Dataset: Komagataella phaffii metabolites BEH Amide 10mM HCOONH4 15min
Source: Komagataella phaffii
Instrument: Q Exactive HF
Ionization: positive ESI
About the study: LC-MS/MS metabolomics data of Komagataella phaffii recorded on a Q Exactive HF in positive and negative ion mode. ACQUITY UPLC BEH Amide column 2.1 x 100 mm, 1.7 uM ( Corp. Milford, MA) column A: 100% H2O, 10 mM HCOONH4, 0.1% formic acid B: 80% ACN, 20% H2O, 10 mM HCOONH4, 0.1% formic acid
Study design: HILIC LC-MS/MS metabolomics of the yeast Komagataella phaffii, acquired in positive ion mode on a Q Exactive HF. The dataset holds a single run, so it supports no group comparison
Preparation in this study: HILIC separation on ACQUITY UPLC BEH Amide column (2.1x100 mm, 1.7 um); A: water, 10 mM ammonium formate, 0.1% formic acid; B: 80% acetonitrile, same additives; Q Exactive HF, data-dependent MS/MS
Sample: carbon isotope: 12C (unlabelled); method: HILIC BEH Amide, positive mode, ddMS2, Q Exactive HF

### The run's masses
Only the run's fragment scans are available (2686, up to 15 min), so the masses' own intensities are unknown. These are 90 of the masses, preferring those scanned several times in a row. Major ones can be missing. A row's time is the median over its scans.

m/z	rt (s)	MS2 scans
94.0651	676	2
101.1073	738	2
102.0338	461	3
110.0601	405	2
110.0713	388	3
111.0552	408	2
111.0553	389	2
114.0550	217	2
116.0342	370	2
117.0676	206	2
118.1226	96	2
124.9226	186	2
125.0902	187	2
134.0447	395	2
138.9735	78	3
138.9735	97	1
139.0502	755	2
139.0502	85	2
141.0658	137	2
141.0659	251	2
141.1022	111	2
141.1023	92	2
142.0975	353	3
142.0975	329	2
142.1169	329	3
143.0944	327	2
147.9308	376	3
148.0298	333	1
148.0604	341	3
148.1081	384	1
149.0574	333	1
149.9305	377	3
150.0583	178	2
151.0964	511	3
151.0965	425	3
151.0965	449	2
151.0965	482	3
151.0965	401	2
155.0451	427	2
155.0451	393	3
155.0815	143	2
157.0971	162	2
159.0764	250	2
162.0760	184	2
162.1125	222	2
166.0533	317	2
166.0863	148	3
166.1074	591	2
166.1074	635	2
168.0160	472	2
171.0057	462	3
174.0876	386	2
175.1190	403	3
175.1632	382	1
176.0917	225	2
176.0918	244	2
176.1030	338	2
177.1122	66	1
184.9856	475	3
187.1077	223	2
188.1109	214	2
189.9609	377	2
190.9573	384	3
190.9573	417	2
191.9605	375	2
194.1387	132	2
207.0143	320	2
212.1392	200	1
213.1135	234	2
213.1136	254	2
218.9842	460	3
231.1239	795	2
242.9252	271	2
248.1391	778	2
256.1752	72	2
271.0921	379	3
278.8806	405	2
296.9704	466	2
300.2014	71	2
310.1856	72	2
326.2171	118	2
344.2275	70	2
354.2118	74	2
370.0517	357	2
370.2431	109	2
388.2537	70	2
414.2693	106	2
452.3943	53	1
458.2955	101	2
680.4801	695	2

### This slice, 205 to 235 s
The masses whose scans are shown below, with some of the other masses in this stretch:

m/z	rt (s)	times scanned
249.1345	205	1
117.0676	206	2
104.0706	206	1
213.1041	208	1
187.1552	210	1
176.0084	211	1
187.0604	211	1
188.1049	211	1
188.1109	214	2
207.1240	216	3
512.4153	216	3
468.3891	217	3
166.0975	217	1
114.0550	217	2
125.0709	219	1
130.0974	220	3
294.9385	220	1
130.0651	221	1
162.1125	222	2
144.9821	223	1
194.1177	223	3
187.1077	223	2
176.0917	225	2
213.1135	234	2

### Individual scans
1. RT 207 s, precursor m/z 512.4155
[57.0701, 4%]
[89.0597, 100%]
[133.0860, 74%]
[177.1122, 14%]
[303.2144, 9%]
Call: C26H58NO8+; most likely C26H54O8 as [M+NH4]+. No structure assigned. (p = 0.92).
Possible structures for C26H54O8 [M+NH4]+ (probability): Dodecylheptaglycol, CCCCCCCCCCCCOCCOCCOCCOCCOCCOCCOCCO: 0.16 | CCCCCCCCCCC(C)OCCOCCOCCOCCOCCOCCOCCO (in silico): 0.04 | other: 0.80
Annotated peaks: 57.0701: C4H9+ | 89.0597: C4H9O2+ | 133.0860: C6H13O3+ | 177.1122: C8H17O4+

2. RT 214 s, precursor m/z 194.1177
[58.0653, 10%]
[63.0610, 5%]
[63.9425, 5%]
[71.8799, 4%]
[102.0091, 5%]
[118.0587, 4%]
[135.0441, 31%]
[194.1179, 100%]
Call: C11H16NO2+; most likely C11H15NO2 as [M+H]+. No structure assigned. (p = 0.91).
Possible structures for C11H15NO2 [M+H]+ (probability): 1,3-Benzodioxolylbutanamine, CCC(N)Cc1ccc2c(c1)OCO2: 0.12 | other: 0.88
Annotated peaks: 58.0653: C3H8N+ | 135.0441: C8H7O2+ (loss of C3H9N) | 194.1179: precursor

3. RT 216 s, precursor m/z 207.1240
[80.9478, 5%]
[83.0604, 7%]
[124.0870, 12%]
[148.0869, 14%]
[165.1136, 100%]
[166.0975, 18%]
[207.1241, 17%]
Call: C10H15N4O+; most likely C10H14N4O as [M+H]+. No structure assigned. (p = 0.80).
Annotated peaks: 83.0604: C4H7N2+ | 124.0870: C6H10N3+ (loss of C4H5NO) | 148.0869: C8H10N3+ (loss of C2H5NO) | 165.1136: C8H13N4+ (loss of C2H2O) | 166.0975: C8H12N3O+ (loss of C2H3N) | 207.1241: precursor

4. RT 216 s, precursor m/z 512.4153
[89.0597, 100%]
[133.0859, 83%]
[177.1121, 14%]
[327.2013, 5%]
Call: C26H58NO8+; most likely C26H54O8 as [M+NH4]+. No structure assigned. (p = 0.93). Likely class: Organooxygen compounds.
Possible structures for C26H54O8 [M+NH4]+ (probability): Dodecylheptaglycol, CCCCCCCCCCCCOCCOCCOCCOCCOCCOCCOCCO: 0.17 | CCCCCCCCCCC(C)OCCOCCOCCOCCOCCOCCOCCO (in silico): 0.04 | other: 0.79
Annotated peaks: 89.0597: C4H9O2+ | 133.0859: C6H13O3+ | 177.1121: C8H17O4+ | 327.2013: C14H31O8+

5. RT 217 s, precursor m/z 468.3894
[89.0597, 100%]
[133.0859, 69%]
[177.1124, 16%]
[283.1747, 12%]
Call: C24H54NO7+; most likely C24H50O7 as [M+NH4]+. No structure assigned. (p = 0.82).
Possible structures for C24H50O7 [M+NH4]+ (probability): Hexaethylene glycol monododecyl ether, CCCCCCCCCCCCOCCOCCOCCOCCOCCOCCO: 0.21 | CCCCCCCCCCC(C)OCCOCCOCCOCCOCCOCCO (in silico): 0.05 | other: 0.74
Annotated peaks: 283.1747: C12H27O7+

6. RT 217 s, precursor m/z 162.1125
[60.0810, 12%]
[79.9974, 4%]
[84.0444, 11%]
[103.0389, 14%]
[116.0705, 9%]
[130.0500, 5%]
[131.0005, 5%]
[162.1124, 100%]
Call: Ion formula C7H16NO3+; adduct and structure open. (p = 1.00).
Annotated peaks: 60.0810: C3H10N+ | 84.0444: C4H6NO+ | 103.0389: C4H7O3+ (loss of C3H9N) | 116.0705: C5H10NO2+ (loss of C2H6O) | 162.1124: precursor

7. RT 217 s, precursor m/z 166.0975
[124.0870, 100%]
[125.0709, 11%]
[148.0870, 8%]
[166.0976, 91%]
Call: Ion formula C8H12N3O+; adduct and structure open. (p = 1.00).
Annotated peaks: 124.0870: C6H10N3+ (loss of C2H2O) | 125.0709: C6H9N2O+ (loss of C2H3N) | 148.0870: C8H10N3+ (loss of H2O) | 166.0976: precursor

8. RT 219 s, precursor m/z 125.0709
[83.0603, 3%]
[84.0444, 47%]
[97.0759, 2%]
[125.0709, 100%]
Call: Ion formula C6H9N2O+; adduct and structure open. (p = 1.00).
Annotated peaks: 83.0603: C4H7N2+ (loss of C2H2O) | 84.0444: C4H6NO+ (loss of C2H3N) | 97.0759: C5H9N2+ (loss of CO) | 125.0709: precursor

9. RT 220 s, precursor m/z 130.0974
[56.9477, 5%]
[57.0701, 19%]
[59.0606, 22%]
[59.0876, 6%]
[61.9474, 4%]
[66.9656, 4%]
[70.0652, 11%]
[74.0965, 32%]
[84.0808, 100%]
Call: Ion formula C5H12N3O+; adduct and structure open. This scan alone may not settle the call.

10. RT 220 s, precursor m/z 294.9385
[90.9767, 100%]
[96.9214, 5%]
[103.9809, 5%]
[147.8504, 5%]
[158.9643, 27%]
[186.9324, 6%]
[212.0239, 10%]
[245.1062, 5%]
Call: Likely salt cluster ion. (p = 0.65)

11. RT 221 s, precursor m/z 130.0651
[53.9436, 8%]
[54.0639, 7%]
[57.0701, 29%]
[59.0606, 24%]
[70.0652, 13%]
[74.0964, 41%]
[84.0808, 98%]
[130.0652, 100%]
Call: No confident match or formula.

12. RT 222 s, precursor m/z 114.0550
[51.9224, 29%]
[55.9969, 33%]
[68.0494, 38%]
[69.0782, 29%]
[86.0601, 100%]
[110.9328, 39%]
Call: Ion formula C5H8NO2+; adduct and structure open. (p = 1.00).
Possible structures for C5H9NO3 [M+H-H2O]+ (probability): 5-aminolevulinic acid, NCC(=O)CCC(=O)O: 0.26 | other: 0.74
Annotated peaks: 68.0494: C4H6N+ (loss of CH2O2) | 86.0601: C4H8NO+ (loss of CO)

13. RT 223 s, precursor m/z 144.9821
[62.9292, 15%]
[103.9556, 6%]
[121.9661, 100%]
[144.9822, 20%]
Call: Likely inorganic or metal-containing ion. (p = 0.80)

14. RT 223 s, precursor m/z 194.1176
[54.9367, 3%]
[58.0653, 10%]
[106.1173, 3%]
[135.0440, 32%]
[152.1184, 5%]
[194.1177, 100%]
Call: C11H16NO2+; most likely C11H15NO2 as [M+H]+. No structure assigned. (p = 0.93).
Annotated peaks: 58.0653: C3H8N+ | 135.0440: C8H7O2+ (loss of C3H9N) | 194.1177: precursor

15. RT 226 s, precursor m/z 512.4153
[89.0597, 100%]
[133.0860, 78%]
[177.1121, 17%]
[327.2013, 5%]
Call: C26H58NO8+; most likely C26H54O8 as [M+NH4]+. No structure assigned. (p = 0.95).
Annotated peaks: 89.0597: C4H9O2+ | 133.0860: C6H13O3+ | 177.1121: C8H17O4+ | 327.2013: C14H31O8+

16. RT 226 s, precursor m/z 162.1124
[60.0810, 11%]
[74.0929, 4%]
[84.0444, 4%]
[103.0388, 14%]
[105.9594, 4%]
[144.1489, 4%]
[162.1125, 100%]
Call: Ion formula C7H16NO3+; adduct and structure open. Possibly formed in the source. (p = 1.00).
Annotated peaks: 60.0810: C3H10N+ | 84.0444: C4H6NO+ | 103.0388: C4H7O3+ (loss of C3H9N) | 162.1125: precursor

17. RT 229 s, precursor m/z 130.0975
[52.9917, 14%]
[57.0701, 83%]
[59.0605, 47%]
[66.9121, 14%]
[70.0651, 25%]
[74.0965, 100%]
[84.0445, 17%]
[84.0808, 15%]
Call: Ion formula C5H12N3O+; adduct and structure open. (p = 0.99).
Annotated peaks: 57.0701: C4H9+ (loss of CH3N3O) | 59.0605: C2H7N2+ (loss of C3H5NO) | 70.0651: C4H8N+ (loss of CH4N2O) | 74.0965: C4H12N+ (loss of CN2O) | 84.0445: C4H6NO+ (loss of CH6N2)

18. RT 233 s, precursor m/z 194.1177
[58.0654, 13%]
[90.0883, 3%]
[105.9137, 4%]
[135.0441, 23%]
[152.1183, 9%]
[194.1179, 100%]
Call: C11H16NO2+; most likely C11H15NO2 as [M+H]+. No structure assigned. (p = 0.93).
Possible structures for C11H15NO2 [M+H]+ (probability): 1,3-Benzodioxolylbutanamine, CCC(N)Cc1ccc2c(c1)OCO2: 0.24 | other: 0.76
Annotated peaks: 58.0654: C3H8N+ | 135.0441: C8H7O2+ (loss of C3H9N) | 194.1179: precursor

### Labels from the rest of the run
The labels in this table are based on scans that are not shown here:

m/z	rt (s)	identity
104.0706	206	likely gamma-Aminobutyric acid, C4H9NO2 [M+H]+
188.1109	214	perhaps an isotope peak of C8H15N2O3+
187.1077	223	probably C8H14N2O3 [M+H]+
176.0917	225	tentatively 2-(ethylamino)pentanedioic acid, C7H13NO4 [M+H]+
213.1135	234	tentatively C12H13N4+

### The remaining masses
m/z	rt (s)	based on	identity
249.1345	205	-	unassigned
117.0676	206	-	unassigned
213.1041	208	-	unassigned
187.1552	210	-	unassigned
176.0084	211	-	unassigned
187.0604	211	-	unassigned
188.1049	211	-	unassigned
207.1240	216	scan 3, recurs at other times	probably C10H14N4O [M+H]+ (perhaps background, or a peak's tail)
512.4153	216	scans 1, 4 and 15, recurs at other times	probably C26H54O8 [M+NH4]+ (perhaps background, or a peak's tail)
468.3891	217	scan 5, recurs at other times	probably C24H50O7 [M+NH4]+ (perhaps background, or a peak's tail)
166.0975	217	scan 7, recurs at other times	C8H12N3O+ (perhaps background, or a peak's tail)
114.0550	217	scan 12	C5H8NO2+
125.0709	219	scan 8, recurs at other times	C6H9N2O+ (perhaps background, or a peak's tail)
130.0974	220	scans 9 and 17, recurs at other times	probably C5H12N3O+ (perhaps background, or a peak's tail)
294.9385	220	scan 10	probably a salt cluster ion
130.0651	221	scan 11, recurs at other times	unassigned (perhaps background, or a peak's tail)
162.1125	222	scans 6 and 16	C7H16NO3+
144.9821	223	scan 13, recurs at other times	probably an inorganic or metal-containing ion (perhaps background, or a peak's tail)
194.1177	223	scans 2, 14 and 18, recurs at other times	probably C11H15NO2 [M+H]+ (perhaps background, or a peak's tail)